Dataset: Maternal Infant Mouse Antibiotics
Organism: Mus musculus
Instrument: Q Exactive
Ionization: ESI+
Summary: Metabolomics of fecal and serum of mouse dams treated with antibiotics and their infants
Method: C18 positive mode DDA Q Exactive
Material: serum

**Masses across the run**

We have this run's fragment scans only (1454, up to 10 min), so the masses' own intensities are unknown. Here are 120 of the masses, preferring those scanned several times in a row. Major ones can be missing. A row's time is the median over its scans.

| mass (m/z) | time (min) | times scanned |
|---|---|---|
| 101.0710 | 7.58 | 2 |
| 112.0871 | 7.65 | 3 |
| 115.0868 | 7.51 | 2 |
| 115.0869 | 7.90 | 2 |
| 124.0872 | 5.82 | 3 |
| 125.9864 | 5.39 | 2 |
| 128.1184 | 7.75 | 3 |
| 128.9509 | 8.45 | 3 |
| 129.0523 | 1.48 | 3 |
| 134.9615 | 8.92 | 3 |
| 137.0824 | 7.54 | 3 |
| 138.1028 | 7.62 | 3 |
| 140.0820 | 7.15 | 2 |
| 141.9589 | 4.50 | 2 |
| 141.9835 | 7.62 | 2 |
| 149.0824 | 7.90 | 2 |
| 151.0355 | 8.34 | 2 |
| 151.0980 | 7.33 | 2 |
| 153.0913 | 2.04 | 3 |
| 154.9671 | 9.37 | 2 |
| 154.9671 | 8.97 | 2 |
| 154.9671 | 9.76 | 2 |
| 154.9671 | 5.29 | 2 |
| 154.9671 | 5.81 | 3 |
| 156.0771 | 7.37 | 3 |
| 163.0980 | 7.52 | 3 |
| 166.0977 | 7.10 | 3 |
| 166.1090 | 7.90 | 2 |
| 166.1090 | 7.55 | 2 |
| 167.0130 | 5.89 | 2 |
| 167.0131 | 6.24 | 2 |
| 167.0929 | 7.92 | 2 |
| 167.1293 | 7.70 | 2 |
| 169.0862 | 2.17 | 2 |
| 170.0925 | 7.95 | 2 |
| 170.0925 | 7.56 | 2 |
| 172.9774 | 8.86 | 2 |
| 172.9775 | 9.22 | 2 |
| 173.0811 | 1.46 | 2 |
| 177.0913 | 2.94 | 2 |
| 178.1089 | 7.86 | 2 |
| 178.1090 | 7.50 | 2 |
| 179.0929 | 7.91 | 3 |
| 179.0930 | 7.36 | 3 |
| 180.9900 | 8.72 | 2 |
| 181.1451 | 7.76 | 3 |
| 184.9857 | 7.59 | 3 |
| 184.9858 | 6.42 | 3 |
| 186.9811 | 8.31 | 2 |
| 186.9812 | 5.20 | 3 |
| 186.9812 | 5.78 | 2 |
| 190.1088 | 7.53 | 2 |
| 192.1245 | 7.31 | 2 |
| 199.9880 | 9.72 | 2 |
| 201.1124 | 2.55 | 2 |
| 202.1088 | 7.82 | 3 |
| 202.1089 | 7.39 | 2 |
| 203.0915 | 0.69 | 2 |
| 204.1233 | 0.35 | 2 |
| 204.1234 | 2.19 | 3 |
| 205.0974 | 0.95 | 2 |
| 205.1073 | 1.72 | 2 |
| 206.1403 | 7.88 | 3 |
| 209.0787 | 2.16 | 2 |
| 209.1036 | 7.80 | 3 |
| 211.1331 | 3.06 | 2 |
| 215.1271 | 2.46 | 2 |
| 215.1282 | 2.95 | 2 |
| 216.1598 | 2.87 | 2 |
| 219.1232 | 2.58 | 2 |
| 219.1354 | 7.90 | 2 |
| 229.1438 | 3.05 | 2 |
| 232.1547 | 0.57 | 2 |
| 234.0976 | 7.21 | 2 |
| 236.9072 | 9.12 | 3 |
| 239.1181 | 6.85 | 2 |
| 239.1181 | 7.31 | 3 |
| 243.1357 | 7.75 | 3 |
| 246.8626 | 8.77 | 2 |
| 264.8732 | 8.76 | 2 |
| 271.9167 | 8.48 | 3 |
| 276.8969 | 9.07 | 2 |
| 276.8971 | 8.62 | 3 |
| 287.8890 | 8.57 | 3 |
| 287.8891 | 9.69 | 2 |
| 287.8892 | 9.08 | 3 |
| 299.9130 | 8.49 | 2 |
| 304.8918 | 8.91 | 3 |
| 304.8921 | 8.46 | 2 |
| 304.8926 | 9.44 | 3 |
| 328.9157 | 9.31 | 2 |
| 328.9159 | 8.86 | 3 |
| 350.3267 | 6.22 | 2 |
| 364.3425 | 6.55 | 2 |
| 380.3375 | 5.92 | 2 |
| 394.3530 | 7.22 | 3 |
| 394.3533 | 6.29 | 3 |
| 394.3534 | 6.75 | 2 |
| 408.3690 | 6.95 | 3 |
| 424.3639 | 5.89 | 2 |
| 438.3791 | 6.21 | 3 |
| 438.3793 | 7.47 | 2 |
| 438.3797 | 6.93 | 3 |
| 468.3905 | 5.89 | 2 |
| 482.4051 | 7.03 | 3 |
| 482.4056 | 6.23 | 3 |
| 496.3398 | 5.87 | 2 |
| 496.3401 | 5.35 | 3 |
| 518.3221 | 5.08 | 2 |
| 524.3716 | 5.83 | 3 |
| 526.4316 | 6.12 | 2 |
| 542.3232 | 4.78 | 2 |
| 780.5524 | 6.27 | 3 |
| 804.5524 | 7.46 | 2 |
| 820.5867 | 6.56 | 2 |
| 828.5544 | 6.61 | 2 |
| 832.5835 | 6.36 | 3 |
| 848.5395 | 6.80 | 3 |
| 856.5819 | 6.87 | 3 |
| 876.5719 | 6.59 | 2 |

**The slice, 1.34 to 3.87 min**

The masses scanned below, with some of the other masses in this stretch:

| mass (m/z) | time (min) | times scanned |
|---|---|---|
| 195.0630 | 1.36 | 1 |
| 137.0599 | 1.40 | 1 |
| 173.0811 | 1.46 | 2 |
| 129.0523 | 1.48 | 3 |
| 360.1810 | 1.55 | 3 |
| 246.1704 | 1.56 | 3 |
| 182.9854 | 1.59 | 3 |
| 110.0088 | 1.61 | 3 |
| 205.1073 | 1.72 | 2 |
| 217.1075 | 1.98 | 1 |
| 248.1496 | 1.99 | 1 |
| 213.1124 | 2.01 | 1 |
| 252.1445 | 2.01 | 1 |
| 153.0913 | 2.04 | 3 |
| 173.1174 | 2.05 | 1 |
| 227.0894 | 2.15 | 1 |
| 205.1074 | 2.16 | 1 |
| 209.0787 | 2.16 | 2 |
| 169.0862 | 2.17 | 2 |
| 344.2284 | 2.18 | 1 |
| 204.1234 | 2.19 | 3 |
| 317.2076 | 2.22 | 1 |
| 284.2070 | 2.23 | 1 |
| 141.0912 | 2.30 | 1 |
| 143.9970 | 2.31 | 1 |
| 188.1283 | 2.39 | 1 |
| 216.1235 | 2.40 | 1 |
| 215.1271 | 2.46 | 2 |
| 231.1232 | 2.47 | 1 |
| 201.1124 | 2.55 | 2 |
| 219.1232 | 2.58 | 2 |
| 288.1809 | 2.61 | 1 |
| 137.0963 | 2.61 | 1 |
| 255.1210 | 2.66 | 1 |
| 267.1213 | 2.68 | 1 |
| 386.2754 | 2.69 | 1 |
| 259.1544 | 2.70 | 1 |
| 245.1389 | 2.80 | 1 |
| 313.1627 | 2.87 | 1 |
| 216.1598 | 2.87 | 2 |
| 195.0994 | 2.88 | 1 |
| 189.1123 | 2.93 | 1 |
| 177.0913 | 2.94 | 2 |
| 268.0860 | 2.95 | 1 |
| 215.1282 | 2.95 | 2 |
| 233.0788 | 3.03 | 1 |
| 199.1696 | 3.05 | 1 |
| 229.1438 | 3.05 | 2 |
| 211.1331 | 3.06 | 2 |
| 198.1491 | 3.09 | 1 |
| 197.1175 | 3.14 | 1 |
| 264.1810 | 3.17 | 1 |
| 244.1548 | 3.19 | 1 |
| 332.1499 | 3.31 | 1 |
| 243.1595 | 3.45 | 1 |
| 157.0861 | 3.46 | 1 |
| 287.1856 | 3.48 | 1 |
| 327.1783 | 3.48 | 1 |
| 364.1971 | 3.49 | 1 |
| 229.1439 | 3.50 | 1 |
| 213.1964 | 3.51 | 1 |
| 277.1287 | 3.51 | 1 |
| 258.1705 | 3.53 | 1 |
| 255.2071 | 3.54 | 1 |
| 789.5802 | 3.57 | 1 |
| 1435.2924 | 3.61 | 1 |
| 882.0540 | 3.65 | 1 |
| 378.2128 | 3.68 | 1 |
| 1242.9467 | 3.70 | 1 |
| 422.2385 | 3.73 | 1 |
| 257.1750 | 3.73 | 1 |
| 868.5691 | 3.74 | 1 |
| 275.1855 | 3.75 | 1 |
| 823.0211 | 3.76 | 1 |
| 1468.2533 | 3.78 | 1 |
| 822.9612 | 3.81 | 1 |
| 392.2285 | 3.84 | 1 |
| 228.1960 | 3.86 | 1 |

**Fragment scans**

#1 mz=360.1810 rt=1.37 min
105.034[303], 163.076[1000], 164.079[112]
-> Tentatively Di(propylene glycol) dibenzoate, CC(COCC(C)OC(=O)c1ccccc1)OC(=O)c1ccccc1 (C20H22O5, [M+NH4]+). Estimated probability 0.63. Class: Benzene and substituted derivatives.
Annotated peaks:
  163.076: C10H11O2+
  105.034: C7H5O+
Chance of each structure for C20H22O5 [M+NH4]+:
  0.63 Di(propylene glycol) dibenzoate, CC(COCC(C)OC(=O)c1ccccc1)OC(=O)c1ccccc1
  0.14 2-(2-benzoyloxypropoxy)propyl benzoate, CC(COC(=O)c1ccccc1)OCC(C)OC(=O)c1ccccc1
  0.06 2-(1-benzoyloxypropan-2-yloxy)propyl benzoate, CC(COC(=O)c1ccccc1)OC(C)COC(=O)c1ccccc1
  0.04 3-(3-benzoyloxypropoxy)propyl benzoate, O=C(OCCCOCCCOC(=O)c1ccccc1)c1ccccc1
  0.13 other

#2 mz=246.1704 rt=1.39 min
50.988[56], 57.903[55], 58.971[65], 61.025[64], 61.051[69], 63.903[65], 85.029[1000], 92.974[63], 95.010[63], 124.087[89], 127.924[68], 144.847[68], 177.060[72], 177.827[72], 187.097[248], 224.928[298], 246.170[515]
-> Tentative composition C12H24NO4+. Estimated probability 0.78.
Annotated peaks:
  246.170: C12H24NO4+ (precursor)
  187.097: C9H15O4+ loss of C3H9N
  85.029: C4H5O2+

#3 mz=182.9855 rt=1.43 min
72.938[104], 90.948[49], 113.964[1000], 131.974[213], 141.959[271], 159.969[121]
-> Likely inorganic or metal-containing ion. Estimated probability 0.80.

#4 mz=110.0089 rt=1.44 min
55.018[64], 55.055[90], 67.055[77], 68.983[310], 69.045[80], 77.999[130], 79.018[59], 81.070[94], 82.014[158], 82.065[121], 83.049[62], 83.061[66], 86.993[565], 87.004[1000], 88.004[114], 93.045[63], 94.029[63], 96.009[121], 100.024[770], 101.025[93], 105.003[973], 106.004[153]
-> Probably not a sample metabolite as such: magnesium adduct ion, MgC3H4NO2+. Estimated probability 0.96.

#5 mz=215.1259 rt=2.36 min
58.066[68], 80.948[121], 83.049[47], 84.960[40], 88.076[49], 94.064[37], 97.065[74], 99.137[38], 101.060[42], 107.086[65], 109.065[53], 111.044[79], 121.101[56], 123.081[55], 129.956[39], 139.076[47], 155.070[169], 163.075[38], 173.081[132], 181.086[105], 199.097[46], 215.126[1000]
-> Low-mass fragments fit 155.070 C8H11O3+, 139.076 C8H11O2+, 101.060 C5H9O2+, 97.065 C6H9O+, 58.066 C3H8N+.

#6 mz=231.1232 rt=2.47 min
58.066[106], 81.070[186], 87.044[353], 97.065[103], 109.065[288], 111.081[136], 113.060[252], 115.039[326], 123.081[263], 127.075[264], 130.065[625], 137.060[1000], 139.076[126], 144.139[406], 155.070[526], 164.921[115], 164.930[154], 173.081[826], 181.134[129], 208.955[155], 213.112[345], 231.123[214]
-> Ion C11H19O5+, likely [M+H]+ of C11H18O5; structure open. Estimated probability 0.76.
Annotated peaks:
  231.123: C11H19O5+ (precursor)
  213.112: C11H17O4+ loss of H2O
  173.081: C8H13O4+ loss of C3H6O
  155.070: C8H11O3+ loss of C3H8O2
  139.076: C8H11O2+ loss of C3H8O3
  137.060: C8H9O2+
  127.075: C7H11O2+
  123.081: C8H11O+
  115.039: C5H7O3+
  113.060: C6H9O2+
  111.081: C7H11O+
  109.065: C7H9O+
  97.065: C6H9O+
  87.044: C4H7O2+
  81.070: C6H9+

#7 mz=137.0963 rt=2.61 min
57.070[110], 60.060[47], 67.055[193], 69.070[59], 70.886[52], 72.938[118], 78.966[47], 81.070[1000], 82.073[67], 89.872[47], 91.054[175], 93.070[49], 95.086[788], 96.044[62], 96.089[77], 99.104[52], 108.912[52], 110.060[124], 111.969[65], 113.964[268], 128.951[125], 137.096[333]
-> Ion C9H13O+, likely [M+H]+ of C9H12O; structure open. This scan alone may not settle the call. Estimated probability 0.89.
Annotated peaks:
  137.096: C9H13O+ (precursor)
  95.086: C7H11+ loss of C2H2O
  93.070: C7H9+ loss of C2H4O
  91.054: C7H7+ loss of C2H6O
  81.070: C6H9+ loss of C3H4O
  69.070: C5H9+ loss of C4H4O
  67.055: C5H7+ loss of C4H6O
  57.070: C4H9+ loss of C5H4O

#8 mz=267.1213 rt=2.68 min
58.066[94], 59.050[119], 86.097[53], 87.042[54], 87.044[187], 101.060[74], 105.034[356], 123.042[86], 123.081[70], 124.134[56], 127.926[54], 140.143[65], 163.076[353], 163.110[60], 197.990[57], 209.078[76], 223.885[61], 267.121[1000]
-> Low-mass fragments fit 123.081 C8H11O+, 101.060 C5H9O2+, 87.044 C4H7O2+, 86.097 C5H12N+, 59.050 C3H7O+, 58.066 C3H8N+.

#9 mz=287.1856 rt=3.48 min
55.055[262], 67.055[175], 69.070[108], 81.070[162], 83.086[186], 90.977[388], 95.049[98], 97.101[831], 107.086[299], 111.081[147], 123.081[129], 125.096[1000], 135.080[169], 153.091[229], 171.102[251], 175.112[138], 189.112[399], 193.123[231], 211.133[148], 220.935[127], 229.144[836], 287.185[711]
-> Tentative composition C15H27O5+. Estimated probability 0.76.
Annotated peaks:
  287.185: C15H27O5+ (precursor)
  229.144: C12H21O4+ loss of C3H6O
  211.133: C12H19O3+ loss of C3H8O2
  193.123: C12H17O2+
  189.112: C9H17O4+ loss of C6H10O
  175.112: C12H15O+
  171.102: C9H15O3+
  153.091: C9H13O2+
  135.080: C9H11O+
  125.096: C8H13O+
  123.081: C8H11O+
  111.081: C7H11O+
  107.086: C8H11+
  97.101: C7H13+
  95.049: C6H7O+
  83.086: C6H11+
  81.070: C6H9+
  69.070: C5H9+
  67.055: C5H7+
  55.055: C4H7+

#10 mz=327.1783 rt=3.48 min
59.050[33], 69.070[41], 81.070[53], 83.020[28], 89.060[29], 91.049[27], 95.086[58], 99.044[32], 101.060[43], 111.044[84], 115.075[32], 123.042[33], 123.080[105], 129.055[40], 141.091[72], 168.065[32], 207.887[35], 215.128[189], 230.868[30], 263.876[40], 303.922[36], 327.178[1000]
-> Ion C15H28NaO6+, likely [M+Na]+ of C15H28O6; structure open. Estimated probability 0.93. Class: Fatty Acyls. Another ion of the same compound would help confirm this.
Annotated peaks:
  327.178: C15H28NaO6+ (precursor)
  215.128: C11H19O4+
  141.091: C8H13O2+
  129.055: C6H9O3+
  123.080: C8H11O+
  123.042: C5H8NaO2+
  115.075: C6H11O2+
  111.044: C6H7O2+
  101.060: C5H9O2+
  99.044: C5H7O2+
  95.086: C7H11+
  89.060: C4H9O2+
  81.070: C6H9+
  69.070: C5H9+
  59.050: C3H7O+

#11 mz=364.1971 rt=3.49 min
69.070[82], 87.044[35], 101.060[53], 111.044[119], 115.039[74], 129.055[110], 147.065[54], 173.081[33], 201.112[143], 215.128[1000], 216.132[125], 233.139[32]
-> Ion C16H30NO8+, likely [M+NH4]+ of C16H26O8; structure open. Estimated probability 1.00. Class: Carboxylic acids and derivatives.
Annotated peaks:
  215.128: C11H19O4+
  201.112: C10H17O4+
  147.065: C6H11O4+
  129.055: C6H9O3+
  115.039: C5H7O3+
  111.044: C6H7O2+
  101.060: C5H9O2+
  69.070: C5H9+

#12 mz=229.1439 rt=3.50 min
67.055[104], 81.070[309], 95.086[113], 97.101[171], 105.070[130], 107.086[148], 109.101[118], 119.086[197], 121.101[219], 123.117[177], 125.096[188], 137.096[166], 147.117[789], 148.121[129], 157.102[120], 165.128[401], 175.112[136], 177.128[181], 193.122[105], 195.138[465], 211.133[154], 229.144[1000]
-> Level 3: C12H20O4 | [M+H]+ | FA 12:2;O2 or isomer. Class: fatty acid.
Annotated peaks:
  229.144: C12H21O4+ (precursor)
  193.122: C12H17O2+ loss of 2 H2O
  175.112: C12H15O+ loss of 3 H2O
  165.128: C11H17O+ loss of CH2O2 + H2O
  157.102: C12H13+
  147.117: C11H15+
  123.117: C9H15+
  121.101: C9H13+
  119.086: C9H11+
  109.101: C8H13+
  107.086: C8H11+
  105.070: C8H9+
  95.086: C7H11+
  81.070: C6H9+
  67.055: C5H7+

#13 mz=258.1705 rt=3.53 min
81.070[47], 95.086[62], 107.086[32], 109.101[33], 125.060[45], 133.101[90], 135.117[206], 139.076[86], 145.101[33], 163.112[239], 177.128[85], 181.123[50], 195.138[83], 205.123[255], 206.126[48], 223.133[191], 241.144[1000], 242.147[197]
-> The ion is C13H24NO4+. Estimated probability 1.00.
Annotated peaks:
  241.144: C13H21O4+ loss of NH3
  223.133: C13H19O3+ loss of H2O + NH3
  205.123: C13H17O2+ loss of 2 H2O + NH3
  195.138: C12H19O2+ loss of CH5NO2
  181.123: C11H17O2+ loss of C2H7NO2
  177.128: C12H17O+
  163.112: C11H15O+
  139.076: C8H11O2+
  135.117: C10H15+
  133.101: C10H13+
  125.060: C7H9O2+
  95.086: C7H11+
  81.070: C6H9+

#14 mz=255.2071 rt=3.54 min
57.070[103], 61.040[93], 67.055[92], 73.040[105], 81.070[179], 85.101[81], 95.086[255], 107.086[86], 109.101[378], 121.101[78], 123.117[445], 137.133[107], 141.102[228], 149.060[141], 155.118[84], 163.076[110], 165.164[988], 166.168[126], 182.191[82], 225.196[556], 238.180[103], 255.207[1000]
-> The ion is C14H27N2O2+. Estimated probability 0.95.
Annotated peaks:
  255.207: C14H27N2O2+ (precursor)
  238.180: C14H24NO2+ loss of NH3
  225.196: C13H25N2O+ loss of CH2O
  182.191: C12H24N+ loss of C2H3NO2
  165.164: C12H21+ loss of C2H6N2O2
  155.118: C8H15N2O+
  141.102: C7H13N2O+
  137.133: C10H17+
  123.117: C9H15+
  121.101: C9H13+
  109.101: C8H13+
  107.086: C8H11+
  95.086: C7H11+
  85.101: C6H13+
  81.070: C6H9+
  73.040: C2H5N2O+
  67.055: C5H7+
  57.070: C4H9+

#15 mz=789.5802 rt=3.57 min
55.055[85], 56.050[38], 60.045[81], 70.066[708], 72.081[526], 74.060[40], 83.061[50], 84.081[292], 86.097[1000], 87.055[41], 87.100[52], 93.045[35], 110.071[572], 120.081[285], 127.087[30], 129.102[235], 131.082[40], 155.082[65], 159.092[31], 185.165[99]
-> Low-mass fragments fit 155.082 C7H11N2O2+, 129.102 C6H13N2O+, 120.081 C8H10N+, 110.071 C5H8N3+, 86.097 C5H12N+, 84.081 C5H10N+, 72.081 C4H10N+, 70.066 C4H8N+, 60.045 C2H6NO+. Possible markers: 120.081 (phenylalanine immonium), 110.071 (histidine immonium), 86.097 (leucine or isoleucine immonium).

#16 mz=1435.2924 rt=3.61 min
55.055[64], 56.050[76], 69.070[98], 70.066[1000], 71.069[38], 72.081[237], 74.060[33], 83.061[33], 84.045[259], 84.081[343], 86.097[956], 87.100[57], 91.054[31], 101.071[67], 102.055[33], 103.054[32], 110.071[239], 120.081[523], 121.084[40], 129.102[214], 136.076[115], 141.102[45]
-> Low-mass fragments fit 136.076 C8H10NO+, 129.102 C6H13N2O+, 120.081 C8H10N+, 110.071 C5H8N3+, 101.071 C4H9N2O+, 86.097 C5H12N+, 84.081 C5H10N+, 84.045 C4H6NO+, 72.081 C4H10N+, 70.066 C4H8N+, 69.070 C5H9+. Possible markers: 120.081 (phenylalanine immonium), 110.071 (histidine immonium), 86.097 (leucine or isoleucine immonium).

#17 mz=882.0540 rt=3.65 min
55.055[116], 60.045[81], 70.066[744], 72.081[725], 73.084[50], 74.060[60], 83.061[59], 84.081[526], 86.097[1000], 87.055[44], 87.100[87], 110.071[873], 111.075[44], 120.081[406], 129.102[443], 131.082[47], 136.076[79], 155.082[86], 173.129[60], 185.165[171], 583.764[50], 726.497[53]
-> Low-mass fragments fit 173.129 C8H17N2O2+, 155.082 C7H11N2O2+, 136.076 C8H10NO+, 129.102 C6H13N2O+, 120.081 C8H10N+, 110.071 C5H8N3+, 86.097 C5H12N+, 84.081 C5H10N+, 83.061 C4H7N2+, 74.060 C3H8NO+, 72.081 C4H10N+, 70.066 C4H8N+, 55.055 C4H7+. Possible markers: 120.081 (phenylalanine immonium), 110.071 (histidine immonium), 86.097 (leucine or isoleucine immonium).

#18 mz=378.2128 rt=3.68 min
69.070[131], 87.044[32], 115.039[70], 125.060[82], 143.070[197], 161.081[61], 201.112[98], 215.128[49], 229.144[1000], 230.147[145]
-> Ion C17H32NO8+, likely [M+NH4]+ of C17H28O8; structure open. Estimated probability 0.93. Class: Carboxylic acids and derivatives.
Annotated peaks:
  229.144: C12H21O4+
  215.128: C11H19O4+
  201.112: C10H17O4+
  161.081: C7H13O4+
  143.070: C7H11O3+
  125.060: C7H9O2+
  115.039: C5H7O3+
  69.070: C5H9+
Chance of each structure for C17H28O8 [M+NH4]+:
  0.15 CC(C)(COC(=O)CCCCCC(=O)O)COC(=O)CCCC(=O)O (in silico)
  0.85 other

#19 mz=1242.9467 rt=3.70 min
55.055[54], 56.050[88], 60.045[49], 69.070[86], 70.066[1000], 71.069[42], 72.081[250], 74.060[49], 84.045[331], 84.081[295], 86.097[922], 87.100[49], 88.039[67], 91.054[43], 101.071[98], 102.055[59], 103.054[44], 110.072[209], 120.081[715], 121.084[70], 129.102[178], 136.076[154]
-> Low-mass fragments fit 136.076 C8H10NO+, 129.102 C6H13N2O+, 120.081 C8H10N+, 110.072 C5H8N3+, 102.055 C4H8NO2+, 101.071 C4H9N2O+, 88.039 C3H6NO2+, 86.097 C5H12N+, 84.081 C5H10N+, 84.045 C4H6NO+, 72.081 C4H10N+, 70.066 C4H8N+, 69.070 C5H9+. Possible markers: 136.076 (tyrosine immonium), 120.081 (phenylalanine immonium), 110.072 (histidine immonium).

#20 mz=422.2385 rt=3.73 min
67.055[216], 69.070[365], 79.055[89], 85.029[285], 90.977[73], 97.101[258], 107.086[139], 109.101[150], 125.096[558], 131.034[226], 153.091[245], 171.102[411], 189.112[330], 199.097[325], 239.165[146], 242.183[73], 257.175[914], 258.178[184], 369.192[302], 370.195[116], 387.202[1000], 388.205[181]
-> Ion C19H36NO9+, likely [M+NH4]+ of C19H32O9; structure open. Estimated probability 0.96.
Annotated peaks:
  387.202: C19H31O8+ loss of H2O + NH3
  369.192: C19H29O7+ loss of 2 H2O + NH3
  257.175: C14H25O4+
  239.165: C14H23O3+
  199.097: C10H15O4+
  189.112: C9H17O4+
  171.102: C9H15O3+
  153.091: C9H13O2+
  131.034: C5H7O4+
  125.096: C8H13O+
  109.101: C8H13+
  107.086: C8H11+
  97.101: C7H13+
  85.029: C4H5O2+
  79.055: C6H7+
  69.070: C5H9+
  67.055: C5H7+

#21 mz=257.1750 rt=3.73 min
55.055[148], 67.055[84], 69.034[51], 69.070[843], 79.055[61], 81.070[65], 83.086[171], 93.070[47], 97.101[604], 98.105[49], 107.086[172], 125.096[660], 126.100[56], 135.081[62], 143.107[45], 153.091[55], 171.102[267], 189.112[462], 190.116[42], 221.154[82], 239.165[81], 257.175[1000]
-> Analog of Azelaic acid (O=C(O)CCCCCCCC(=O)O); mass difference +68.0626, +C5H8. So [M+H]+ of C14H24O4. The formula is firmer than the structure.
Annotated peaks:
  257.175: C14H25O4+ (precursor)
  239.165: C14H23O3+ loss of H2O
  221.154: C14H21O2+ loss of 2 H2O
  189.112: C9H17O4+ loss of C5H8
  171.102: C9H15O3+ loss of C5H10O
  153.091: C9H13O2+
  143.107: C8H15O2+
  135.081: C9H11O+
  125.096: C8H13O+
  107.086: C8H11+
  97.101: C7H13+
  93.070: C7H9+
  83.086: C6H11+
  81.070: C6H9+
  79.055: C6H7+
  69.070: C5H9+
  69.034: C4H5O+
  67.055: C5H7+
  55.055: C4H7+

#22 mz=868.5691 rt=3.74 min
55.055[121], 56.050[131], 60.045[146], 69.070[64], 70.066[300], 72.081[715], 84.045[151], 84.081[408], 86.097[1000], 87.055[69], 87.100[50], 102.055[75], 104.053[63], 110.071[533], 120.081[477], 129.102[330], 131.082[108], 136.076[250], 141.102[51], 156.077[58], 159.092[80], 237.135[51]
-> Low-mass fragments fit 159.092 C10H11N2+, 156.077 C6H10N3O2+, 141.102 C7H13N2O+, 136.076 C8H10NO+, 131.082 C5H11N2O2+, 129.102 C6H13N2O+, 120.081 C8H10N+, 110.071 C5H8N3+, 102.055 C4H8NO2+, 87.055 C3H7N2O+, 86.097 C5H12N+, 84.081 C5H10N+, 84.045 C4H6NO+, 72.081 C4H10N+, 70.066 C4H8N+, 69.070 C5H9+, 60.045 C2H6NO+. Possible markers: 136.076 (tyrosine immonium), 120.081 (phenylalanine immonium), 110.071 (histidine immonium).

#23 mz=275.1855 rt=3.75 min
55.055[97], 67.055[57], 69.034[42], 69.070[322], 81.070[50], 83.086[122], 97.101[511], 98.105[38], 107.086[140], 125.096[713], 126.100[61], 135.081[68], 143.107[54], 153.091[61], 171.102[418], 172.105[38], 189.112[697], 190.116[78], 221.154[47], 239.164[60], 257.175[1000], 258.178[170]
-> Ion C14H27O5+, likely [M+H]+ of C14H26O5; structure open. Estimated probability 0.99. Class: Hydroxy acids and derivatives.
Annotated peaks:
  257.175: C14H25O4+ loss of H2O
  239.164: C14H23O3+ loss of 2 H2O
  221.154: C14H21O2+ loss of 3 H2O
  189.112: C9H17O4+ loss of C5H10O
  171.102: C9H15O3+
  143.107: C8H15O2+
  135.081: C9H11O+
  125.096: C8H13O+
  107.086: C8H11+
  97.101: C7H13+
  83.086: C6H11+
  81.070: C6H9+
  69.070: C5H9+
  69.034: C4H5O+
  67.055: C5H7+
  55.055: C4H7+

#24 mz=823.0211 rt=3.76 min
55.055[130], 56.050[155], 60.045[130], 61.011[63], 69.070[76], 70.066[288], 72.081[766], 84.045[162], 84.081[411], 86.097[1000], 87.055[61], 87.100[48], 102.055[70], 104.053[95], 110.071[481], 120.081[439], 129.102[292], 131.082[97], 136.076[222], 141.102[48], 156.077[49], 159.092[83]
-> Low-mass fragments fit 159.092 C10H11N2+, 136.076 C8H10NO+, 131.082 C5H11N2O2+, 129.102 C6H13N2O+, 120.081 C8H10N+, 110.071 C5H8N3+, 102.055 C4H8NO2+, 87.055 C3H7N2O+, 86.097 C5H12N+, 84.081 C5H10N+, 84.045 C4H6NO+, 72.081 C4H10N+, 70.066 C4H8N+, 69.070 C5H9+, 60.045 C2H6NO+. Possible markers: 136.076 (tyrosine immonium), 120.081 (phenylalanine immonium), 110.071 (histidine immonium).

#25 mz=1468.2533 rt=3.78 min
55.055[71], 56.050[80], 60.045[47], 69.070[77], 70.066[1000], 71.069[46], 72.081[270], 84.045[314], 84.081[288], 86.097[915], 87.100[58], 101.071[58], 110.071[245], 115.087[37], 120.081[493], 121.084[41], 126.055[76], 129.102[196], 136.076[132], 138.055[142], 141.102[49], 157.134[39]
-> Low-mass fragments fit 138.055 C7H8NO2+, 136.076 C8H10NO+, 129.102 C6H13N2O+, 126.055 C6H8NO2+, 120.081 C8H10N+, 110.071 C5H8N3+, 101.071 C4H9N2O+, 86.097 C5H12N+, 84.081 C5H10N+, 84.045 C4H6NO+, 72.081 C4H10N+, 70.066 C4H8N+, 69.070 C5H9+. Possible markers: 120.081 (phenylalanine immonium), 110.071 (histidine immonium), 86.097 (leucine or isoleucine immonium).

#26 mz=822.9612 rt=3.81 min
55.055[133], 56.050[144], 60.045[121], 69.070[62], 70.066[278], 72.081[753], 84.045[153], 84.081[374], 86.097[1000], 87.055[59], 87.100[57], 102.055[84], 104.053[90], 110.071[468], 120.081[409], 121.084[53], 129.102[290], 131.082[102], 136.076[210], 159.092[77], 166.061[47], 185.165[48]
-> Low-mass fragments fit 159.092 C10H11N2+, 136.076 C8H10NO+, 131.082 C5H11N2O2+, 129.102 C6H13N2O+, 120.081 C8H10N+, 110.071 C5H8N3+, 102.055 C4H8NO2+, 87.055 C3H7N2O+, 86.097 C5H12N+, 84.081 C5H10N+, 84.045 C4H6NO+, 72.081 C4H10N+, 70.066 C4H8N+, 69.070 C5H9+, 60.045 C2H6NO+. Possible markers: 136.076 (tyrosine immonium), 120.081 (phenylalanine immonium), 110.071 (histidine immonium).

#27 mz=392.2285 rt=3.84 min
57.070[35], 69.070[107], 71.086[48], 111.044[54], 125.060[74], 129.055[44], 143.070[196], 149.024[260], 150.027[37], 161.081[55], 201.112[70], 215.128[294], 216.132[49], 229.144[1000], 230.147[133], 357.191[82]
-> Ion C18H34NO8+, likely [M+NH4]+ of C18H30O8; structure open. Estimated probability 0.98. Class: Carboxylic acids and derivatives.
Annotated peaks:
  357.191: C18H29O7+ loss of H2O + NH3
  229.144: C12H21O4+
  215.128: C11H19O4+
  201.112: C10H17O4+
  161.081: C7H13O4+
  149.024: C8H5O3+
  143.070: C7H11O3+
  129.055: C6H9O3+
  125.060: C7H9O2+
  111.044: C6H7O2+
  71.086: C5H11+
  69.070: C5H9+
Chance of each structure for C18H30O8 [M+NH4]+:
  0.17 CC(C)(COC(=O)CCCCCC(=O)O)COC(=O)CCCCC(=O)O (in silico)
  0.03 CC(CCOC(=O)CCCCC(=O)O)CCOC(=O)CCCCC(=O)O
  0.80 other

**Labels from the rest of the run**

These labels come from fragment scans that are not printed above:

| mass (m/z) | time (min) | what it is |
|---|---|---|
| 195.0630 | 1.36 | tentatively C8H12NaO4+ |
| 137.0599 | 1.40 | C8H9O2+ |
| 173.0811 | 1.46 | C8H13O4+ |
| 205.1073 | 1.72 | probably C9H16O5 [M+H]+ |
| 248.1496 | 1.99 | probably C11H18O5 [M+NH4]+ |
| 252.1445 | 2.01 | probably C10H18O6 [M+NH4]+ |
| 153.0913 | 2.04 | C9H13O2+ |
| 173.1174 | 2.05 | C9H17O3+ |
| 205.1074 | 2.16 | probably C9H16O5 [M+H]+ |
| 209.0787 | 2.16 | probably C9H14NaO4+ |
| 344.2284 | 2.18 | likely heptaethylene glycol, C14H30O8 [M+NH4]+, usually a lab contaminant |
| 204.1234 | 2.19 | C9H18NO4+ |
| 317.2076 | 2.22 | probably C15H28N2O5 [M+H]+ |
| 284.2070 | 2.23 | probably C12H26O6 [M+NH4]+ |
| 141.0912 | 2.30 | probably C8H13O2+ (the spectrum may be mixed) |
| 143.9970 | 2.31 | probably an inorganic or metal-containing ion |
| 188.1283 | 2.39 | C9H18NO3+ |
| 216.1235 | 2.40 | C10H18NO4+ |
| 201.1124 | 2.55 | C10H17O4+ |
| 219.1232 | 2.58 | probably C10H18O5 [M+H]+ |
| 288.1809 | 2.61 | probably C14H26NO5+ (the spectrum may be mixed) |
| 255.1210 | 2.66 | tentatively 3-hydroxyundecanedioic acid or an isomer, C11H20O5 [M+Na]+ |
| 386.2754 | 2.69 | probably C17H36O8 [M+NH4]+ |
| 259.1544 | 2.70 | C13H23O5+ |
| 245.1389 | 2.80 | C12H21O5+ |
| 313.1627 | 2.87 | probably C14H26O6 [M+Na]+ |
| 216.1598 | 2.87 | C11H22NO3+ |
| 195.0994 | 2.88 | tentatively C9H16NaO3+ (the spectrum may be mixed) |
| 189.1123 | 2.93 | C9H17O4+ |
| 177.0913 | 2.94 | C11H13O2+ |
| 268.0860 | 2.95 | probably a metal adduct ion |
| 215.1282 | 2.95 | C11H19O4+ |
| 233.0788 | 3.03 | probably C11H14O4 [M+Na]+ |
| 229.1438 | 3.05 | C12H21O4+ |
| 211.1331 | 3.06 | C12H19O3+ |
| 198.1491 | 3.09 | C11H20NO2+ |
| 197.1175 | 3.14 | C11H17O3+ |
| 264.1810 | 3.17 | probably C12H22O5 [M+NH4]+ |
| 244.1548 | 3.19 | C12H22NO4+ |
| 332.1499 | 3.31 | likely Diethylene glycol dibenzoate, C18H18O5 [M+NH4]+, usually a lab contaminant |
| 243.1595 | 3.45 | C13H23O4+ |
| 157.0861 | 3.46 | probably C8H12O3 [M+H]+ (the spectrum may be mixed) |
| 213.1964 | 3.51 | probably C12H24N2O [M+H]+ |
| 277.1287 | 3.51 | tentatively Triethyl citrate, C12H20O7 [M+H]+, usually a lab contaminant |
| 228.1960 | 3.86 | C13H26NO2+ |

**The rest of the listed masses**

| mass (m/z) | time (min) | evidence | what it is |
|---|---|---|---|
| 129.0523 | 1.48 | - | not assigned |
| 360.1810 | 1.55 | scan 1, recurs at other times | tentatively Di(propylene glycol) dibenzoate, C20H22O5 [M+NH4]+, usually a lab contaminant (perhaps background, or a peak's tail) |
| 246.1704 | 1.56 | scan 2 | tentatively C12H24NO4+ |
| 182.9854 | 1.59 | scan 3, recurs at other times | probably an inorganic or metal-containing ion (perhaps background, or a peak's tail) |
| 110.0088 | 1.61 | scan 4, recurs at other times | probably a magnesium adduct ion (perhaps background, or a peak's tail) |
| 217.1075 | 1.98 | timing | probably [M+H-H2O]+ of the molecule that gives 252.1445 (C10H18O6) |
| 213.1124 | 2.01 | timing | probably [M+H-H2O]+ of the molecule that gives 248.1496 (C11H18O5) |
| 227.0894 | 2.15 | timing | probably [M+Na]+ of the molecule that gives 205.1074 (C9H16O5) |
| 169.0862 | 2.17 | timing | probably [M+H-2H2O]+ of the molecule that gives 205.1074 (C9H16O5) |
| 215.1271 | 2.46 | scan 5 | not assigned |
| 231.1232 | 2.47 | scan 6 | probably C11H18O5 [M+H]+ |
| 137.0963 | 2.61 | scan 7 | probably C9H12O [M+H]+ |
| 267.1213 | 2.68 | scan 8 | not assigned |
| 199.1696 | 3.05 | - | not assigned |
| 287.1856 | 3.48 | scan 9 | tentatively C15H27O5+ |
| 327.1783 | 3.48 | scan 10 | probably C15H28O6 [M+Na]+ |
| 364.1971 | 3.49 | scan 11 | probably C16H26O8 [M+NH4]+ |
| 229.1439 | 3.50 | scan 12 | tentatively FA 12:2;O2 or an isomer, C12H20O4 [M+H]+ |
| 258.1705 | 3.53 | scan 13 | C13H24NO4+ |
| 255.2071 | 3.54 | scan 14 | C14H27N2O2+ |
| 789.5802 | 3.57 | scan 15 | not assigned |
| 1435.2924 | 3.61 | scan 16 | not assigned |
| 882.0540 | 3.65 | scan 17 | not assigned |
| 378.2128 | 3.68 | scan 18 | probably C17H28O8 [M+NH4]+ |
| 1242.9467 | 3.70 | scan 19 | not assigned |
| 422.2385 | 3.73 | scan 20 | probably C19H32O9 [M+NH4]+ |
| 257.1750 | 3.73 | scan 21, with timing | probably [M+H-H2O]+ of the molecule that gives 275.1855 (C14H26O5) |
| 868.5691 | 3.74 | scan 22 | not assigned |
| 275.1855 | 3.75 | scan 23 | probably C14H26O5 [M+H]+ |
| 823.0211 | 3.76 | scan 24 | not assigned |
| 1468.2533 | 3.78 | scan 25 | not assigned |
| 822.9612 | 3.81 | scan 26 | not assigned |
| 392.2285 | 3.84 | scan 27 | probably C18H30O8 [M+NH4]+ |

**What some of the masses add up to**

- At 1.99 min, 2 masses probably come from one molecule, C11H18O5: 248.1496 [M+NH4]+ and 213.1124 [M+H-H2O]+.
- At 2.01 min, 2 masses probably come from one molecule, C10H18O6: 252.1445 [M+NH4]+ and 217.1075 [M+H-H2O]+.
- At 2.16 min, 3 masses probably come from one molecule, C9H16O5: 205.1074 [M+H]+, 227.0894 [M+Na]+ and 169.0862 [M+H-2H2O]+.
- At 3.75 min, 2 masses probably come from one molecule, C14H26O5: 275.1855 [M+H]+ and 257.1750 [M+H-H2O]+.